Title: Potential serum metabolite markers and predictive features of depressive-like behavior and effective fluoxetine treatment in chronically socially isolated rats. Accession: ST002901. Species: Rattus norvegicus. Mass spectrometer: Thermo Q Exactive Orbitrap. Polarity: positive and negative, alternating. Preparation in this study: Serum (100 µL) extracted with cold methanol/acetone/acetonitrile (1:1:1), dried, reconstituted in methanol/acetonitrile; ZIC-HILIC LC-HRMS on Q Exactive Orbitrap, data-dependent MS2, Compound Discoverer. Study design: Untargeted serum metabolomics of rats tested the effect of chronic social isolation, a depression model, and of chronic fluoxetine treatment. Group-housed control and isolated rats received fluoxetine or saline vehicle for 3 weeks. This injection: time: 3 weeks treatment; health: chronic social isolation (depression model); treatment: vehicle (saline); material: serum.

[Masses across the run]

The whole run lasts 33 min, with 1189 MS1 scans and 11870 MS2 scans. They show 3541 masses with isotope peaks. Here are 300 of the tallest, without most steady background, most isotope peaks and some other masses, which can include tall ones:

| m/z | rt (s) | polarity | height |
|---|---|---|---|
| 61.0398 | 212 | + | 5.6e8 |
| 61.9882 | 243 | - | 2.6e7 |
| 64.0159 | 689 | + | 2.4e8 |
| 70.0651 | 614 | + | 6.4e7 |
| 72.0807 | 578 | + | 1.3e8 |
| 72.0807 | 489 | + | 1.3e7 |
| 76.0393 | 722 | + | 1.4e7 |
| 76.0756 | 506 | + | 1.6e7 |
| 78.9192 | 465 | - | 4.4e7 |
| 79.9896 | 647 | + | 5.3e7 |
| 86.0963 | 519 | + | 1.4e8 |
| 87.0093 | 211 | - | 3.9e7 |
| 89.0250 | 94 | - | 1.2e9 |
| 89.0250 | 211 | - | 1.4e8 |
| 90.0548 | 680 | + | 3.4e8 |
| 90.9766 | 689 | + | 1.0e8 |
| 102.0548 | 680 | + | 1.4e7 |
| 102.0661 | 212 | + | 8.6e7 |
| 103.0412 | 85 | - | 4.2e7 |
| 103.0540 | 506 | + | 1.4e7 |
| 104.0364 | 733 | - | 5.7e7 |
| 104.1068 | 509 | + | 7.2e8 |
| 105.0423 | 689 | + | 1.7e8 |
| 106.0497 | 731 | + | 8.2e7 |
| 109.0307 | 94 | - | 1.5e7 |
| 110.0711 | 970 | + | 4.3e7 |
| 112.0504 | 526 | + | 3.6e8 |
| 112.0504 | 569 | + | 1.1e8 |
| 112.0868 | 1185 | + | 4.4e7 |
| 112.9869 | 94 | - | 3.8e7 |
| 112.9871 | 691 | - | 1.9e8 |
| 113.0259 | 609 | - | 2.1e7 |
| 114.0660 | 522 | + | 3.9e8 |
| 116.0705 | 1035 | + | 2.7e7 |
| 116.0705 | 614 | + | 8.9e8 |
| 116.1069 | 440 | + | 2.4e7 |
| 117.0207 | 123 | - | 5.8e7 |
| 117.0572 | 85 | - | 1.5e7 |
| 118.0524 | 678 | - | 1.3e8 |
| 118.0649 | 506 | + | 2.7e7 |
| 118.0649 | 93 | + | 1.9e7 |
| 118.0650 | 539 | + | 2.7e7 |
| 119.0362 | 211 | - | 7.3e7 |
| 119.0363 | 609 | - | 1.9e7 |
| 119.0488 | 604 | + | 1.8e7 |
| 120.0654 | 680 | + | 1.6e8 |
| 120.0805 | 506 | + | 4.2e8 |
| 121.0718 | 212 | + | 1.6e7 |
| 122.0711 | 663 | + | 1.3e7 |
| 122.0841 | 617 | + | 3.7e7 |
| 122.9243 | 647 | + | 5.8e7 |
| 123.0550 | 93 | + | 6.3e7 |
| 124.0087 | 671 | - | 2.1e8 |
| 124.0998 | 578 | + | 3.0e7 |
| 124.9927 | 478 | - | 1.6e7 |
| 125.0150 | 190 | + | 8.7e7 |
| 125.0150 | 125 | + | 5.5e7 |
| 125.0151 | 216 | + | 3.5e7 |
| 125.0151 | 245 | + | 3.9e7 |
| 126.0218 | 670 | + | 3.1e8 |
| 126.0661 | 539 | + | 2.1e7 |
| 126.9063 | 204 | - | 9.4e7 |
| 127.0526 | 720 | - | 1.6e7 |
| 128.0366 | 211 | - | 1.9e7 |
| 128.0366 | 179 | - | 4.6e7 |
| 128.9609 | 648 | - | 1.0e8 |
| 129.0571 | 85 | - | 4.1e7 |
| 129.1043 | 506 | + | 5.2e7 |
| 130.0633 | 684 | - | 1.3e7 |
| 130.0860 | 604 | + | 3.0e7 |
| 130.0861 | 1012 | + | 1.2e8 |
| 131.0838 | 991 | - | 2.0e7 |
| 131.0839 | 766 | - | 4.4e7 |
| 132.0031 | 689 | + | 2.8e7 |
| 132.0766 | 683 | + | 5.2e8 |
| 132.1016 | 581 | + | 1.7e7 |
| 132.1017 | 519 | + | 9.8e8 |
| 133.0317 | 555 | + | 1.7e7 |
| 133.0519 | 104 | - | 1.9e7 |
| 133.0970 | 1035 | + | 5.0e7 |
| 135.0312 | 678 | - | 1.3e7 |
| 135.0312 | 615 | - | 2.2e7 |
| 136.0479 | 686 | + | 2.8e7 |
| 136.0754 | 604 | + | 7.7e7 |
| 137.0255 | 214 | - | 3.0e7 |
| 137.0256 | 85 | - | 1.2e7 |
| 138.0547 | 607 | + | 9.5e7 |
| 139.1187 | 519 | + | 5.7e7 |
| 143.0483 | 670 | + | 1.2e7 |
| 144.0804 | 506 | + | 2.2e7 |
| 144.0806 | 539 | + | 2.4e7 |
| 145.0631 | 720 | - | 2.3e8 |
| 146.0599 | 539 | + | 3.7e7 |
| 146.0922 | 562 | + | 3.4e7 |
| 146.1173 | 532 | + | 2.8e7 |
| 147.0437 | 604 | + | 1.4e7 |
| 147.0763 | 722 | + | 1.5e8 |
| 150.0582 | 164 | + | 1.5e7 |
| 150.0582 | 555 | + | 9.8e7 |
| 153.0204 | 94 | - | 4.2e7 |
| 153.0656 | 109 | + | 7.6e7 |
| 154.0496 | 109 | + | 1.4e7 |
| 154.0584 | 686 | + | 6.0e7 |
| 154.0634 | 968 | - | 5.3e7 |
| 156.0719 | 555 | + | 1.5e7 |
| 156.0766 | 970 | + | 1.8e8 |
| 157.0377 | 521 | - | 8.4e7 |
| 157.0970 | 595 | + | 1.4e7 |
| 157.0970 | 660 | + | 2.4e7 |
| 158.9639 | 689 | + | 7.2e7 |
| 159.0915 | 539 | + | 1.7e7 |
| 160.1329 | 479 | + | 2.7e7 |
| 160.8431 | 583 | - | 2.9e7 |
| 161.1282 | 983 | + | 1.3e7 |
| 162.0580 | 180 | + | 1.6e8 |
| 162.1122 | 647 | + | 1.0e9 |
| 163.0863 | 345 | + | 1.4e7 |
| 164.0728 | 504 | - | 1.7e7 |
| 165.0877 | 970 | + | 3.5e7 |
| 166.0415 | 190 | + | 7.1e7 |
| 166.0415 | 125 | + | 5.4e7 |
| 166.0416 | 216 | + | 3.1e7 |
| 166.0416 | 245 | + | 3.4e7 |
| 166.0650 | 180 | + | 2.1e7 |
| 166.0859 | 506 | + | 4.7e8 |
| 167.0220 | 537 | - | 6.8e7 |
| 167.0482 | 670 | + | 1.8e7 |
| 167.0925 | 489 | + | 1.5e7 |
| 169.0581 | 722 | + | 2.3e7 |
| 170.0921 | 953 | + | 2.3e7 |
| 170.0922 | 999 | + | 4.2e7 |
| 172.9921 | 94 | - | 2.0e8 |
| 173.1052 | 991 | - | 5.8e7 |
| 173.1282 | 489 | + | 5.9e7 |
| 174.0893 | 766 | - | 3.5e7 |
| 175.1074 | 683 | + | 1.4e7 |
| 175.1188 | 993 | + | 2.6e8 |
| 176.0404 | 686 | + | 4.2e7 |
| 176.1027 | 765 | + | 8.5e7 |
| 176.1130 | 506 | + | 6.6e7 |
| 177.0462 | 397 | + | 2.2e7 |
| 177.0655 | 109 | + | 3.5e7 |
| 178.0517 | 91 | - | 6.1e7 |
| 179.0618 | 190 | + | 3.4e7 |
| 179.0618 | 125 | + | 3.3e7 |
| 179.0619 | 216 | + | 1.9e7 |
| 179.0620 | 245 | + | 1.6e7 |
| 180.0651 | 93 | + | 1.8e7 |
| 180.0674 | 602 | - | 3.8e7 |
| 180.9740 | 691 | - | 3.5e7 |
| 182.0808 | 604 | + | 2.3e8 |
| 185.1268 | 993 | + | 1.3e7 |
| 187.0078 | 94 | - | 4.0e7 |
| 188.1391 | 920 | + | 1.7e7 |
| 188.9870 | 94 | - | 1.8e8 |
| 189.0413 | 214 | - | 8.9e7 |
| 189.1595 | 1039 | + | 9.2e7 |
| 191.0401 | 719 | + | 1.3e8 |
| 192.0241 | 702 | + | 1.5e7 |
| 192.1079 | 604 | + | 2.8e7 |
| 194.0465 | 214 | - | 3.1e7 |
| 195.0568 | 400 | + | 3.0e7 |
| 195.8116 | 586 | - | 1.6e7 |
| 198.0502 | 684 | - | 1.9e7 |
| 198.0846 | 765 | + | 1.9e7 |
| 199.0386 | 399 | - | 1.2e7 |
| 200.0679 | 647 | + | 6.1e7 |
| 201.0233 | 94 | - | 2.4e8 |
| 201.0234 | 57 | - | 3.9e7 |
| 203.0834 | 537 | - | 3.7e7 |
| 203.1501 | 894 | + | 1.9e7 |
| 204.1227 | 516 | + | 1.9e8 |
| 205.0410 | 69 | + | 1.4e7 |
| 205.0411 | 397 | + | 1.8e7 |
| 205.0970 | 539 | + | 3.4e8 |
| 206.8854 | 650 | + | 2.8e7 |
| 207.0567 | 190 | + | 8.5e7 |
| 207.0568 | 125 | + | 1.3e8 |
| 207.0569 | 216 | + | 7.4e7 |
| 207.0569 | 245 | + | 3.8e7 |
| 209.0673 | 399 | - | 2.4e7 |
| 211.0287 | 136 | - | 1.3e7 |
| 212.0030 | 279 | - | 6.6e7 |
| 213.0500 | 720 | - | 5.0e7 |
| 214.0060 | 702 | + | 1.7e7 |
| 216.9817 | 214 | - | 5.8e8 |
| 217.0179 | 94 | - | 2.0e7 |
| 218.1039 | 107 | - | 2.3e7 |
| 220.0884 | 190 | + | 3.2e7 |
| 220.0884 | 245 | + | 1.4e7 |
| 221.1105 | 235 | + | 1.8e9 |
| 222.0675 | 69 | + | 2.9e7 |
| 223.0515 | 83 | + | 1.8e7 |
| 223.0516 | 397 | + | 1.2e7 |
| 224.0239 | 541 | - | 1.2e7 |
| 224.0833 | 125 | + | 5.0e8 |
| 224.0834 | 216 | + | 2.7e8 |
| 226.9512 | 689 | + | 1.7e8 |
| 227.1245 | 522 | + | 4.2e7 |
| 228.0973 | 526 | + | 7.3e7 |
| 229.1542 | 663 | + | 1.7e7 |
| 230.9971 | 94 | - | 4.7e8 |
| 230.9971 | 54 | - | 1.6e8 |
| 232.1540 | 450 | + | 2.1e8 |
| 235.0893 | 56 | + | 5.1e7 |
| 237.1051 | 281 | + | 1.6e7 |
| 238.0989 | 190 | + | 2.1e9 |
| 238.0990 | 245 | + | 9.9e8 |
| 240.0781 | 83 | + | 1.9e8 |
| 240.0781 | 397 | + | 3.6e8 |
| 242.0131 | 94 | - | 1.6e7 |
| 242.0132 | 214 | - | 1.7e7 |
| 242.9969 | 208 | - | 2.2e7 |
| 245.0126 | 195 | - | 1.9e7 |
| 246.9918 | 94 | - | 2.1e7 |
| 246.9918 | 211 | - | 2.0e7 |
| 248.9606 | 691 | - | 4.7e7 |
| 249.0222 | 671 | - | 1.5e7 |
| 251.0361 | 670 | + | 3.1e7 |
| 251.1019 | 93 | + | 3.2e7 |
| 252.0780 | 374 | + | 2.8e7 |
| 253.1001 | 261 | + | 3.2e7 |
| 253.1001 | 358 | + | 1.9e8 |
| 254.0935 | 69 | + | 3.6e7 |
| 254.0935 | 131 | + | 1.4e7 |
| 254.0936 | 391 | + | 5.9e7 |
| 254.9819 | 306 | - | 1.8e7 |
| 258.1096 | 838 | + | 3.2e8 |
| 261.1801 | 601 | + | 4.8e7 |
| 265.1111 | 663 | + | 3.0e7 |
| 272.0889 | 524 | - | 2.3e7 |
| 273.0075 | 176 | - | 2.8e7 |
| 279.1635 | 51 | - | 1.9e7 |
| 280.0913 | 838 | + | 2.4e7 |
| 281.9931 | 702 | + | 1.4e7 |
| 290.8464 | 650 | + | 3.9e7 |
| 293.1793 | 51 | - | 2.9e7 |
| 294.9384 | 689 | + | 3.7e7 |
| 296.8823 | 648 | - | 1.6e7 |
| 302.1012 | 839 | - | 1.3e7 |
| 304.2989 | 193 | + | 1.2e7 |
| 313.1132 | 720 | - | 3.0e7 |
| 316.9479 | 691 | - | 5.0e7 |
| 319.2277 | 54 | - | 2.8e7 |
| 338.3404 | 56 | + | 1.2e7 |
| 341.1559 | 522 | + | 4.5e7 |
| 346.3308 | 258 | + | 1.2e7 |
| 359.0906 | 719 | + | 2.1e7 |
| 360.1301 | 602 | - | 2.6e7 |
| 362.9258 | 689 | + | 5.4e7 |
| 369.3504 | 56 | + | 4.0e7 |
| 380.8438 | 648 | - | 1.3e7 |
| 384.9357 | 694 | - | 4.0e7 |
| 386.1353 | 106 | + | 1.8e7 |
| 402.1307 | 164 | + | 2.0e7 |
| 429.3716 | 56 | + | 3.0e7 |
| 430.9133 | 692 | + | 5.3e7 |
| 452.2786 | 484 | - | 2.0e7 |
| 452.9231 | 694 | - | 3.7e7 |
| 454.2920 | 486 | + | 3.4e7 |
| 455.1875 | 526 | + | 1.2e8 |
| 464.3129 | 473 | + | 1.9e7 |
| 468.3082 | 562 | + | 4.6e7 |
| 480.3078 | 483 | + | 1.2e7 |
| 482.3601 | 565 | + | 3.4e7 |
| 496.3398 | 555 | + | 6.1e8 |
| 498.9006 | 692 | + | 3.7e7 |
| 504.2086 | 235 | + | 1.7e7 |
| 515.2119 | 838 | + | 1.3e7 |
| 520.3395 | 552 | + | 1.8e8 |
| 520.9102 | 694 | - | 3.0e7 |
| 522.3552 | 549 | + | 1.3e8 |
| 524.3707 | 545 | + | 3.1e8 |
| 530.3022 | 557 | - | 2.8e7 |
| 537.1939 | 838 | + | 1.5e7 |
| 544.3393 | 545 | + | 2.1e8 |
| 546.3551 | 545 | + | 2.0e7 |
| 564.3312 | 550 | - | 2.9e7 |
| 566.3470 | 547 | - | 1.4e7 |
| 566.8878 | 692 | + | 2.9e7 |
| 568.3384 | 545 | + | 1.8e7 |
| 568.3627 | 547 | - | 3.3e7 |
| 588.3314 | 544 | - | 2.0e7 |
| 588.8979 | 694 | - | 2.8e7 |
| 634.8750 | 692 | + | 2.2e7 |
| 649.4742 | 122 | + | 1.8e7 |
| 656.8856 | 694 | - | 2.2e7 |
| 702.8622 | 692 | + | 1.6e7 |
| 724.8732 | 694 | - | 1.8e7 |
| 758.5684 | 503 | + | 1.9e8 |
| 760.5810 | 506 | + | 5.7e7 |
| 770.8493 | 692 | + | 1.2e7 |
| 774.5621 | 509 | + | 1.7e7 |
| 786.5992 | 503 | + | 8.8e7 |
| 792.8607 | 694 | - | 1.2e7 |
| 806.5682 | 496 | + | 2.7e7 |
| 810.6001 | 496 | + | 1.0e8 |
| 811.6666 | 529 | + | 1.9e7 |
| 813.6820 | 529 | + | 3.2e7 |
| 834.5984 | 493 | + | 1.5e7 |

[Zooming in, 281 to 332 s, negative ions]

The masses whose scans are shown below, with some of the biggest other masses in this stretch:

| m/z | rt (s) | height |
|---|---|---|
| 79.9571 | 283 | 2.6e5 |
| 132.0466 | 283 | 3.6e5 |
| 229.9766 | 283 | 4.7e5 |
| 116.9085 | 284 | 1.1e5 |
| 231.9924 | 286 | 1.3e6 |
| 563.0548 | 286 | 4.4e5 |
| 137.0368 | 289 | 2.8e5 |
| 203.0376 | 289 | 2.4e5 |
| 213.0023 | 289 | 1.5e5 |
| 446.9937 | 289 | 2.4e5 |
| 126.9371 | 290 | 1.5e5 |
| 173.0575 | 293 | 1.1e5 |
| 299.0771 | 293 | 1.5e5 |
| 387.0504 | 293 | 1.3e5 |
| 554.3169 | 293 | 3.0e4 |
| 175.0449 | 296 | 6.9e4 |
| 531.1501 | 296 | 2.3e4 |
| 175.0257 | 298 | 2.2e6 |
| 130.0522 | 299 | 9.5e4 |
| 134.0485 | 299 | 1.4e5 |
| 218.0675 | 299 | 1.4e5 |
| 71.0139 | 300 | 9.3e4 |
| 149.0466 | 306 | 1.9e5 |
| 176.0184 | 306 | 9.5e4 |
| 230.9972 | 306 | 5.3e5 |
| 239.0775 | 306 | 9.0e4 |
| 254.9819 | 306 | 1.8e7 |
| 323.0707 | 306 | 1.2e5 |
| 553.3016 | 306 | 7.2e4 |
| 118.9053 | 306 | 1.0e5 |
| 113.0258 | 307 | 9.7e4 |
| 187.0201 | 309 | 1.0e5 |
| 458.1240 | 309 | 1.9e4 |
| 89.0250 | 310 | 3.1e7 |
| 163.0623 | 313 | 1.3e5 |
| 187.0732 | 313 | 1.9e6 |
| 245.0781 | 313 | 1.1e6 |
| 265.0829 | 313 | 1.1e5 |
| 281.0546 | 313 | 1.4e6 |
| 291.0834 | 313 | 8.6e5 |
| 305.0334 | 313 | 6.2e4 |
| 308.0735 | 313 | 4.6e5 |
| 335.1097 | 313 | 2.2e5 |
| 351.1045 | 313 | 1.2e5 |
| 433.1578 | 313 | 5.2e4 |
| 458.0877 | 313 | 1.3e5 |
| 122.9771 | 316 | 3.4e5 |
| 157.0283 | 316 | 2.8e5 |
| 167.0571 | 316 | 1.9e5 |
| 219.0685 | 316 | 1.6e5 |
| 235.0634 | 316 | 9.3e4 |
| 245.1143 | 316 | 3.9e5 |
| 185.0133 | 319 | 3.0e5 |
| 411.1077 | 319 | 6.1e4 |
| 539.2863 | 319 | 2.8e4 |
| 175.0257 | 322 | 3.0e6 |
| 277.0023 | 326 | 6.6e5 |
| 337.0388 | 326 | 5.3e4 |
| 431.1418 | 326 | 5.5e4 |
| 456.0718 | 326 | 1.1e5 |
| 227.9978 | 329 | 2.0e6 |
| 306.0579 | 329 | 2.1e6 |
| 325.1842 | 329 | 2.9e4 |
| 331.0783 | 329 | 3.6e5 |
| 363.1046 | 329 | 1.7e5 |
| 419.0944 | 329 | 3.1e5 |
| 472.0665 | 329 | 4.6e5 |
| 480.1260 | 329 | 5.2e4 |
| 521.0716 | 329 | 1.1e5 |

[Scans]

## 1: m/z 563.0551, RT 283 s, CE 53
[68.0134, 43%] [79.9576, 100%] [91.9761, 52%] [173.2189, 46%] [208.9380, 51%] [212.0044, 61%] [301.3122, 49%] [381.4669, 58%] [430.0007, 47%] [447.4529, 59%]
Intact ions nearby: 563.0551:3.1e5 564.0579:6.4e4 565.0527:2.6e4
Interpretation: Likely inorganic or metal-containing ion. This scan alone may not settle the call. Estimated probability 0.78.

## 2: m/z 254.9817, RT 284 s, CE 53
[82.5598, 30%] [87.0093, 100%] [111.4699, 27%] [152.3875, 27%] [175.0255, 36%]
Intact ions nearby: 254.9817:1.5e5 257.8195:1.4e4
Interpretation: C6H7O9S-; most likely C6H8O9S as [M-H]-. No structure assigned. This scan alone may not settle the call. Estimated probability 0.91.
Annotated peaks: 175.0255 C6H7O6- loss of SO3; 87.0093 C3H3O3-
Chance of each structure for C6H8O9S [M-H]-: 38% ascorbic acid 2-sulfate, O=C1OC(C(O)CO)C(O)=C1OS(=O)(=O)O; 18% Ascorbic acid 3-sulfate, O=C1OC(C(O)CO)C(OS(=O)(=O)O)=C1O; 44% not listed

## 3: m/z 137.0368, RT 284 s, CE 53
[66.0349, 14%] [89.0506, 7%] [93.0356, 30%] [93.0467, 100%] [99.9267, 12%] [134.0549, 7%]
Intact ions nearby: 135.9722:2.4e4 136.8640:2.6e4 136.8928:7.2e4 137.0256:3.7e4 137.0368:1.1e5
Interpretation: Tentative composition C6H5N2O2-. Estimated probability 0.81. The spectrum may be mixed.
Annotated peaks: 93.0467 C5H5N2- loss of CO2; 66.0349 C4H4N- loss of C2HNO2

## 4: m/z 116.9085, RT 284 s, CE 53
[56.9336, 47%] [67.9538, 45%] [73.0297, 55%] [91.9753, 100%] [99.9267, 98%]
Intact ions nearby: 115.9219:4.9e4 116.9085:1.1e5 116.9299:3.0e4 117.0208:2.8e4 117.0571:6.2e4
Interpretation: Likely inorganic or metal-containing ion. Estimated probability 0.65. The spectrum may be mixed.

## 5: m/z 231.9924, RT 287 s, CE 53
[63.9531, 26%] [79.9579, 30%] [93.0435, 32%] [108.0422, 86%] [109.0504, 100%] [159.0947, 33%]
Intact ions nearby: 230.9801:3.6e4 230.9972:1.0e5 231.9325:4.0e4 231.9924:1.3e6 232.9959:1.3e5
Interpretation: The ion is C7H6NO6S-. This scan alone may not settle the call. Some main peaks are unassigned, so the spectrum may be mixed.

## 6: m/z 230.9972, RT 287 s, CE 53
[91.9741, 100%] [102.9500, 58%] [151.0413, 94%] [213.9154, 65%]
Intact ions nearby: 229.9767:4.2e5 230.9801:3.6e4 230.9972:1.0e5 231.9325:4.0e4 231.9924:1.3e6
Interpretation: Likely inorganic or metal-containing ion. Estimated probability 0.65.

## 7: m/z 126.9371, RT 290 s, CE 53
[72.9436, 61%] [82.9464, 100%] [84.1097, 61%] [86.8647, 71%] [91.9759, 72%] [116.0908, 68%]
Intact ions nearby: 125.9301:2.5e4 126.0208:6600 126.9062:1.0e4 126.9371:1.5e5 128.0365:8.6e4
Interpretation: Likely inorganic or metal-containing ion. Estimated probability 0.65.

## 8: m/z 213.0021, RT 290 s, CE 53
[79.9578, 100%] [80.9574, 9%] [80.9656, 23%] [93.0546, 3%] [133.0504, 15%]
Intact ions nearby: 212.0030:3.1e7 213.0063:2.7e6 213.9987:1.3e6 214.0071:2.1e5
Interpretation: Likely inorganic or metal-containing ion. Estimated probability 0.80. The spectrum may be mixed.

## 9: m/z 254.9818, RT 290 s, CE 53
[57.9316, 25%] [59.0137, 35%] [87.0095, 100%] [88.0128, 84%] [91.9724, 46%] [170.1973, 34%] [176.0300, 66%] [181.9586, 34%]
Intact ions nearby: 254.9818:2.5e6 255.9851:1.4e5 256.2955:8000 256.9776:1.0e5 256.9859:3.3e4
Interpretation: The ion is C6H7O9S-. This scan alone may not settle the call. Some main peaks are unassigned, so the spectrum may be mixed.

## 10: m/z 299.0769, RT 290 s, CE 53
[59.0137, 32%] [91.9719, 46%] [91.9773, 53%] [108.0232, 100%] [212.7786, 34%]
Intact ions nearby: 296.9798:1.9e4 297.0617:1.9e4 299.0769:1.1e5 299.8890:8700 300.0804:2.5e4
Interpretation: Tentative composition C13H15O8-.

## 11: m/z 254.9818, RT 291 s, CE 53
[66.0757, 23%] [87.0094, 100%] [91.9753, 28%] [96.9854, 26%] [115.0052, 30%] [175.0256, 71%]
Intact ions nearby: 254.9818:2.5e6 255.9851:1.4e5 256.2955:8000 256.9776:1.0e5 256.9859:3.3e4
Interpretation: C6H7O9S-; most likely C6H8O9S as [M-H]-. No structure assigned. This scan alone may not settle the call. Estimated probability 0.90.
Annotated peaks: 175.0256 C6H7O6- loss of SO3; 87.0094 C3H3O3-
Chance of each structure for C6H8O9S [M-H]-: 27% ascorbic acid 2-sulfate, O=C1OC(C(O)CO)C(O)=C1OS(=O)(=O)O; 18% Ascorbic acid 3-sulfate, O=C1OC(C(O)CO)C(OS(=O)(=O)O)=C1O; 55% not listed

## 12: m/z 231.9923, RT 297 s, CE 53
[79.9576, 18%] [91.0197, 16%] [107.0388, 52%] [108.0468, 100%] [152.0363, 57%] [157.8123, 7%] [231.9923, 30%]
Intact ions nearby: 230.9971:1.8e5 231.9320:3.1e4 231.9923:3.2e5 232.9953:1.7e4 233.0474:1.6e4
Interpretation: C7H6NO6S-; most likely C7H7NO6S as [M-H]-. No structure assigned. Estimated probability 0.98.
Annotated peaks: 231.9923 C7H6NO6S- (precursor); 152.0363 C7H6NO3- loss of SO3; 108.0468 C6H6NO-; 107.0388 C6H5NO-•
Chance of each structure for C7H7NO6S [M-H]-: 6% Nc1cc(C(=O)O)ccc1OS(=O)(=O)O (in silico); 6% 3-amino-2-hydroxy-5-sulfobenzoic acid, Nc1cc(S(=O)(=O)O)cc(C(=O)O)c1O; 6% Nc1ccc(C(=O)O)cc1OS(=O)(=O)O (in silico); 82% not listed

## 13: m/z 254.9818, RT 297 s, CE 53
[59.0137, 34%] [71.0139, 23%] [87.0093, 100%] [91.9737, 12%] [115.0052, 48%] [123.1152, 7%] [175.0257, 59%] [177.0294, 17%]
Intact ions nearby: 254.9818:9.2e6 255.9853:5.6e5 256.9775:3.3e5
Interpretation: C6H7O9S-; most likely C6H8O9S as [M-H]-. No structure assigned. Estimated probability 0.97.
Annotated peaks: 175.0257 C6H7O6- loss of SO3; 87.0093 C3H3O3-; 71.0139 C3H3O2-; 59.0137 C2H3O2-
Chance of each structure for C6H8O9S [M-H]-: 43% ascorbic acid 2-sulfate, O=C1OC(C(O)CO)C(O)=C1OS(=O)(=O)O; 20% Ascorbic acid 3-sulfate, O=C1OC(C(O)CO)C(OS(=O)(=O)O)=C1O; 37% not listed

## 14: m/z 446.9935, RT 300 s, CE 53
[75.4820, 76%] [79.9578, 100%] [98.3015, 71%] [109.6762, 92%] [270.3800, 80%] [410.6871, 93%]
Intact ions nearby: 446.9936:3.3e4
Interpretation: Tentative composition C16H12N2NaO8S2-. This ion alone may not settle the call. Some main peaks are unassigned, so the spectrum may be mixed.

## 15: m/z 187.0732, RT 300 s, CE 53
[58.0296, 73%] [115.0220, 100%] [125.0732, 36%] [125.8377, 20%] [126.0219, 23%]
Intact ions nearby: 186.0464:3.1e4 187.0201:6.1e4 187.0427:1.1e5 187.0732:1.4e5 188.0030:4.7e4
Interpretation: Tentative composition C7H11N2O4-. The spectrum may be mixed.

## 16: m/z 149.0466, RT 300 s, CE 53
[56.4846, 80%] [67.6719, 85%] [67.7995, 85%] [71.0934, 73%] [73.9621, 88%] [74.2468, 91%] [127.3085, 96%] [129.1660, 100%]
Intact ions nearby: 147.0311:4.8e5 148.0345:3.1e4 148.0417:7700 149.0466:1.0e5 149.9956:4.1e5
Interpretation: Tentative composition C6H5N4O-. Some main peaks are unassigned, so the spectrum may be mixed.

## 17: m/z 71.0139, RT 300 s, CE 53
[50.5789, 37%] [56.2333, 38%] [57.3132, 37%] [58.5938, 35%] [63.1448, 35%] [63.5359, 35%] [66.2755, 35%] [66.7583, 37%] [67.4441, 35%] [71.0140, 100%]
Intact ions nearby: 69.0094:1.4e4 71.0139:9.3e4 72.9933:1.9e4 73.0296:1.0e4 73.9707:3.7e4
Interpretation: Tentative composition C3H3O2-. This ion alone may not settle the call. Some main peaks are unassigned, so the spectrum may be mixed.

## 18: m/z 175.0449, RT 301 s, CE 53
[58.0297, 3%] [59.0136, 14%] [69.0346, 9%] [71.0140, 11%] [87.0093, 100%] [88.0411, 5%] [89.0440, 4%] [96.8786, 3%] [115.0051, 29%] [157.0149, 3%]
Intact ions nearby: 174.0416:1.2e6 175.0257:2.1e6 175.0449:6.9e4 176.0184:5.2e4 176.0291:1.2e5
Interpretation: No confident formula. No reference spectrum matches. The spectrum may be mixed.

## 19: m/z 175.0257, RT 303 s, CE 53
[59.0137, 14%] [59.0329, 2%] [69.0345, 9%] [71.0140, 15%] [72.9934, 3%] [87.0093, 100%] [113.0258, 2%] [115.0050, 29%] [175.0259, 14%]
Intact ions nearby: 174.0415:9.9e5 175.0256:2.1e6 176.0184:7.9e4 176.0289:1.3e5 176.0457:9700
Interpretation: The ion is C6H7O6-. Estimated probability 0.90.
Annotated peaks: 175.0259 C6H7O6- (precursor); 115.0050 C4H3O4- loss of C2H4O2; 87.0093 C3H3O3- loss of C3H4O3; 71.0140 C3H3O2-; 69.0345 C4H5O-; 59.0137 C2H3O2-

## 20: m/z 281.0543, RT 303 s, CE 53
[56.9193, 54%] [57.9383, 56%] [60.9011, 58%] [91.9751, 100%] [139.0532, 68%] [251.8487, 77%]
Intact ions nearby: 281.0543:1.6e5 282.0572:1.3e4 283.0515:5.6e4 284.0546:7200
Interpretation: Likely inorganic or metal-containing ion. Estimated probability 0.65.

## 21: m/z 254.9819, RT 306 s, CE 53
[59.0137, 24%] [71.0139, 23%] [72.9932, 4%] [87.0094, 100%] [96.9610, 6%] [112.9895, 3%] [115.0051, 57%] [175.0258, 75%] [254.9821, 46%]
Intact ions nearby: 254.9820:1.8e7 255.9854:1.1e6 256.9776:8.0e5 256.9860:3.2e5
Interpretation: C6H7O9S-; most likely C6H8O9S as [M-H]-. No structure assigned. Estimated probability 0.98.
Annotated peaks: 254.9821 C6H7O9S- (precursor); 175.0258 C6H7O6- loss of SO3; 115.0051 C4H3O4-; 96.9610 HO4S-; 87.0094 C3H3O3-; 72.9932 C2HO3-; 71.0139 C3H3O2-; 59.0137 C2H3O2-
Chance of each structure for C6H8O9S [M-H]-: 43% ascorbic acid 2-sulfate, O=C1OC(C(O)CO)C(O)=C1OS(=O)(=O)O; 20% Ascorbic acid 3-sulfate, O=C1OC(C(O)CO)C(OS(=O)(=O)O)=C1O; 37% not listed

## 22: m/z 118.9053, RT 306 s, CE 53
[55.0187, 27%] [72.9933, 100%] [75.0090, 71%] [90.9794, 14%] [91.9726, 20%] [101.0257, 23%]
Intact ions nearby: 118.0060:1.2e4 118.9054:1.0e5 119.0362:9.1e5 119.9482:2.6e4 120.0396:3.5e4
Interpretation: No confident formula. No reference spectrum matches. The spectrum may be mixed.

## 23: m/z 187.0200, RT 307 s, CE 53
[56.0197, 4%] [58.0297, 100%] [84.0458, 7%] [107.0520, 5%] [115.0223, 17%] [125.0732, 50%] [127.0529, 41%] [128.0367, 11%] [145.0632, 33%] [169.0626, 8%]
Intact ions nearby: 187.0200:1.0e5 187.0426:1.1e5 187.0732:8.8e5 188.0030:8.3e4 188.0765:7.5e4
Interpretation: No confident formula. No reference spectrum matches. The spectrum may be mixed.

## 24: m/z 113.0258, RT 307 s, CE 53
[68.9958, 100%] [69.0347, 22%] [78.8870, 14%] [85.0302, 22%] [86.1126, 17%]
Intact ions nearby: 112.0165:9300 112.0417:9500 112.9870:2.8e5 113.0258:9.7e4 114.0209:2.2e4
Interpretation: No confident formula. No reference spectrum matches. The spectrum may be mixed.

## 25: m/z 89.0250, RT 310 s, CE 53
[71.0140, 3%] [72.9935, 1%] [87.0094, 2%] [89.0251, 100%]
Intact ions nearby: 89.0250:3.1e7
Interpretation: C3H5O3-; most likely C3H6O3 as [M-H]-. No structure assigned. Estimated probability 0.84.
Annotated peaks: 89.0251 C3H5O3- (precursor); 72.9935 C2HO3- loss of CH4; 71.0140 C3H3O2- loss of H2O
Chance of each structure for C3H6O3 [M-H]-: 12% Lactic acid, CC(O)C(=O)O; 8% 1,1-dihydroxypropan-2-one, CC(=O)C(O)O; 6% Dihydroxyacetone, O=C(CO)CO; 5% prop-2-ene-1,1,2-triol, C=C(O)C(O)O; 4% 3,3-dihydroxypropanal, O=CCC(O)O; 65% not listed

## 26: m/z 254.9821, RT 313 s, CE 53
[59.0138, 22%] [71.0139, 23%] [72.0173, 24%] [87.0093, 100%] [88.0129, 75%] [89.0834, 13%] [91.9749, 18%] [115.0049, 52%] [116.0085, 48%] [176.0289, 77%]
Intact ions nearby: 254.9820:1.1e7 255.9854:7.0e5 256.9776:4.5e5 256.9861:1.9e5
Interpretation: Tentative composition C6H7O9S-. Some main peaks are unassigned, so the spectrum may be mixed.

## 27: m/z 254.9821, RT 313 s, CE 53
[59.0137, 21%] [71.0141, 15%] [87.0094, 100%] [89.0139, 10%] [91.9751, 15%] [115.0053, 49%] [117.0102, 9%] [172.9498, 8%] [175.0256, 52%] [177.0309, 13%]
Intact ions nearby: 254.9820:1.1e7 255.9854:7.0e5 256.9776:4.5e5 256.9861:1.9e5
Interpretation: C6H7O9S-; most likely C6H8O9S as [M-H]-. No structure assigned. Estimated probability 0.96.
Annotated peaks: 175.0256 C6H7O6- loss of SO3; 87.0094 C3H3O3-; 71.0141 C3H3O2-; 59.0137 C2H3O2-
Chance of each structure for C6H8O9S [M-H]-: 43% ascorbic acid 2-sulfate, O=C1OC(C(O)CO)C(O)=C1OS(=O)(=O)O; 20% Ascorbic acid 3-sulfate, O=C1OC(C(O)CO)C(OS(=O)(=O)O)=C1O; 37% not listed

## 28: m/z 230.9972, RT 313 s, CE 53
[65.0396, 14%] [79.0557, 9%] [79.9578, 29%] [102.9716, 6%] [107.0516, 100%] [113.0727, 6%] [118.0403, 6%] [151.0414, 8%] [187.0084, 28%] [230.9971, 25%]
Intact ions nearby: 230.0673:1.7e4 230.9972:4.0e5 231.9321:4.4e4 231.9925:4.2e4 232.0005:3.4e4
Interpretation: Likely 3-Hydroxyphenylaceitic acid sulfate, O=C(O)Cc1cccc(OS(=O)(=O)O)c1 (C8H8O6S, [M-H]-). Estimated probability 0.78.
Annotated peaks: 230.9971 C8H7O6S- (precursor); 187.0084 C7H7O4S- loss of CO2; 151.0414 C8H7O3- loss of SO3; 107.0516 C7H7O-; 79.0557 C6H7-; 65.0396 C5H5-
Chance of each structure for C8H8O6S [M-H]-: 78% 3-Hydroxyphenylaceitic acid sulfate, O=C(O)Cc1cccc(OS(=O)(=O)O)c1; 22% not listed

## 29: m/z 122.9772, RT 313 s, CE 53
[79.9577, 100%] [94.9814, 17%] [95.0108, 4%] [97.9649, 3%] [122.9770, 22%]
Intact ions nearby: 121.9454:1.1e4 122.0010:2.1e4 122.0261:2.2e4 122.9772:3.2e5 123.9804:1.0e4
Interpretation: Likely inorganic or metal-containing ion. Estimated probability 0.65.

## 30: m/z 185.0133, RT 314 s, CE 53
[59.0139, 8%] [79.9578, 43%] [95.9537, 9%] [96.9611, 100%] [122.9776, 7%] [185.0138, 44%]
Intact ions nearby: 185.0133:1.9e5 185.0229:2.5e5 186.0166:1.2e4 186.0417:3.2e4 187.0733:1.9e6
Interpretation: Likely inorganic or metal-containing ion. Estimated probability 0.80. The spectrum may be mixed.

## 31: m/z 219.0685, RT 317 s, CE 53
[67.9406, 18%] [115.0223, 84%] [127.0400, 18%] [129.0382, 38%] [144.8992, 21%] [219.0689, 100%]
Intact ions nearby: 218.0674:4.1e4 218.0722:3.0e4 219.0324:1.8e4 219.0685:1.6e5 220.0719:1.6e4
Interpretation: Ranked ion formulas (unconfirmed): C9H15O4S-, score 0.27. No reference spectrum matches.

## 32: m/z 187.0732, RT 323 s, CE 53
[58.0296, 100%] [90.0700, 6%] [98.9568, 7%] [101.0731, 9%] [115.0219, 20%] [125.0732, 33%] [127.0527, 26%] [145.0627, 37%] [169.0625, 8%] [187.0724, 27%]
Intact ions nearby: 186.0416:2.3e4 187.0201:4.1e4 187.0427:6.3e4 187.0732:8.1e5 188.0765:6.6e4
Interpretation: The ion is C7H11N2O4-. Estimated probability 0.92. Likely class: Carboxylic acids and derivatives.
Annotated peaks: 187.0724 C7H11N2O4- (precursor); 169.0625 C7H9N2O3- loss of H2O; 145.0627 C5H9N2O3- loss of C2H2O; 127.0527 C5H7N2O2- loss of C2H4O2; 125.0732 C6H9N2O- loss of CH2O3; 101.0731 C4H9N2O- loss of C3H2O3; 58.0296 C2H4NO-

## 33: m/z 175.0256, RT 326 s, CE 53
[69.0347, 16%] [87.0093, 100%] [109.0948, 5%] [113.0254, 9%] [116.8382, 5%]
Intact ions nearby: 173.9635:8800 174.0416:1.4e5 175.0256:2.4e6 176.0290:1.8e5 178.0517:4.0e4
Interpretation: Tentative composition C6H7O6-. Estimated probability 0.86.
Annotated peaks: 113.0254 C5H5O3- loss of CH2O3; 87.0093 C3H3O3- loss of C3H4O3; 69.0347 C4H5O-

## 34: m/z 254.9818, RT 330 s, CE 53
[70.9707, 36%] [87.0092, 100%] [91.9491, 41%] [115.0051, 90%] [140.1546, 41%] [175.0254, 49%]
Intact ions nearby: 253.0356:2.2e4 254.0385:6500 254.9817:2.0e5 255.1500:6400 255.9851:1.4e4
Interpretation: The ion is C6H7O9S-. This scan alone may not settle the call.

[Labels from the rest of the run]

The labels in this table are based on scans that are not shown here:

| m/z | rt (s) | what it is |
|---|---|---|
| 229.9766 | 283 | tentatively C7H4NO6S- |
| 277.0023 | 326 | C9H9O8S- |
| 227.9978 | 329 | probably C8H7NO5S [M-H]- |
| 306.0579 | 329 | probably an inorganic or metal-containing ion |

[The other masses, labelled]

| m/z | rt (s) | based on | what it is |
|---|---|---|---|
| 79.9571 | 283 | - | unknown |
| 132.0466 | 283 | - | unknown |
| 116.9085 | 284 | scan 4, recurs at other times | probably an inorganic or metal-containing ion (perhaps background, or a peak's tail) |
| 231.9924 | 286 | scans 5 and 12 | probably C7H7NO6S [M-H]- |
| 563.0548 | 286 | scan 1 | probably an inorganic or metal-containing ion |
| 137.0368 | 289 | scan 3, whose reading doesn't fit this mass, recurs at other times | unknown (perhaps background, or a peak's tail) |
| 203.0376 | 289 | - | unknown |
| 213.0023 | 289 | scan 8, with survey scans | probably an isotope peak of 212.0030 |
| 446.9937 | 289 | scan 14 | tentatively C16H12N2NaO8S2- (the spectrum may be mixed) |
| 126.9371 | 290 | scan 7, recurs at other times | probably an inorganic or metal-containing ion (perhaps background, or a peak's tail) |
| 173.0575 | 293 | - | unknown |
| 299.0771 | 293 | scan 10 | tentatively C13H15O8- |
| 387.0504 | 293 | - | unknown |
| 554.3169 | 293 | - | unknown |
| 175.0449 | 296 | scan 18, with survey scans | probably an isotope peak of 174.0416 |
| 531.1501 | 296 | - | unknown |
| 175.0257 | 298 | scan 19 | C6H7O6- |
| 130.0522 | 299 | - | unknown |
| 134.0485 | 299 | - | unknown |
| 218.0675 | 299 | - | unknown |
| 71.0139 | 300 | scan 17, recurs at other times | tentatively C3H3O2- (the spectrum may be mixed) (perhaps background, or a peak's tail) |
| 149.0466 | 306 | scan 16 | tentatively C6H5N4O- (the spectrum may be mixed) |
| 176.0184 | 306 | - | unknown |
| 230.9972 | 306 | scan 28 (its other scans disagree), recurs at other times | likely 3-Hydroxyphenylaceitic acid sulfate, C8H8O6S [M-H]- (perhaps background, or a peak's tail) |
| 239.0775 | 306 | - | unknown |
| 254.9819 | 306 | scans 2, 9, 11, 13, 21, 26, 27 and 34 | probably C6H8O9S [M-H]- |
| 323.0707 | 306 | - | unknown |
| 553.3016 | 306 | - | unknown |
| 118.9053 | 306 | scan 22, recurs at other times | unknown (perhaps background, or a peak's tail) |
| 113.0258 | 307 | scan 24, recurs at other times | unknown (perhaps background, or a peak's tail) |
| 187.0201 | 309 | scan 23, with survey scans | probably an isotope peak of 185.0229 |
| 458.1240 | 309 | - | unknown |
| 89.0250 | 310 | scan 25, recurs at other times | probably C3H6O3 [M-H]- (perhaps background, or a peak's tail) |
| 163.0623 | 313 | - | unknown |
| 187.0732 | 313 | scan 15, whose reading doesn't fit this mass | unknown |
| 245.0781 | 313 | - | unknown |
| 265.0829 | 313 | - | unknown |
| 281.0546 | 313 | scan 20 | probably an inorganic or metal-containing ion |
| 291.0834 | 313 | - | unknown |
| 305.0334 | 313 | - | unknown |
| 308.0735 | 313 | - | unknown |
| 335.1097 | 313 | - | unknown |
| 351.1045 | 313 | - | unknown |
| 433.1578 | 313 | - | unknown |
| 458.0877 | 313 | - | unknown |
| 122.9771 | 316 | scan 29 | probably an inorganic or metal-containing ion |
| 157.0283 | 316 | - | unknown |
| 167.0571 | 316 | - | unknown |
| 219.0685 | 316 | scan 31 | unknown |
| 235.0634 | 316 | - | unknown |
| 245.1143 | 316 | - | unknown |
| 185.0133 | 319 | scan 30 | probably an inorganic or metal-containing ion |
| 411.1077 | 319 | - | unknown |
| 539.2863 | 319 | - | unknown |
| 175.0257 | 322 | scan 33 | tentatively C6H7O6- |
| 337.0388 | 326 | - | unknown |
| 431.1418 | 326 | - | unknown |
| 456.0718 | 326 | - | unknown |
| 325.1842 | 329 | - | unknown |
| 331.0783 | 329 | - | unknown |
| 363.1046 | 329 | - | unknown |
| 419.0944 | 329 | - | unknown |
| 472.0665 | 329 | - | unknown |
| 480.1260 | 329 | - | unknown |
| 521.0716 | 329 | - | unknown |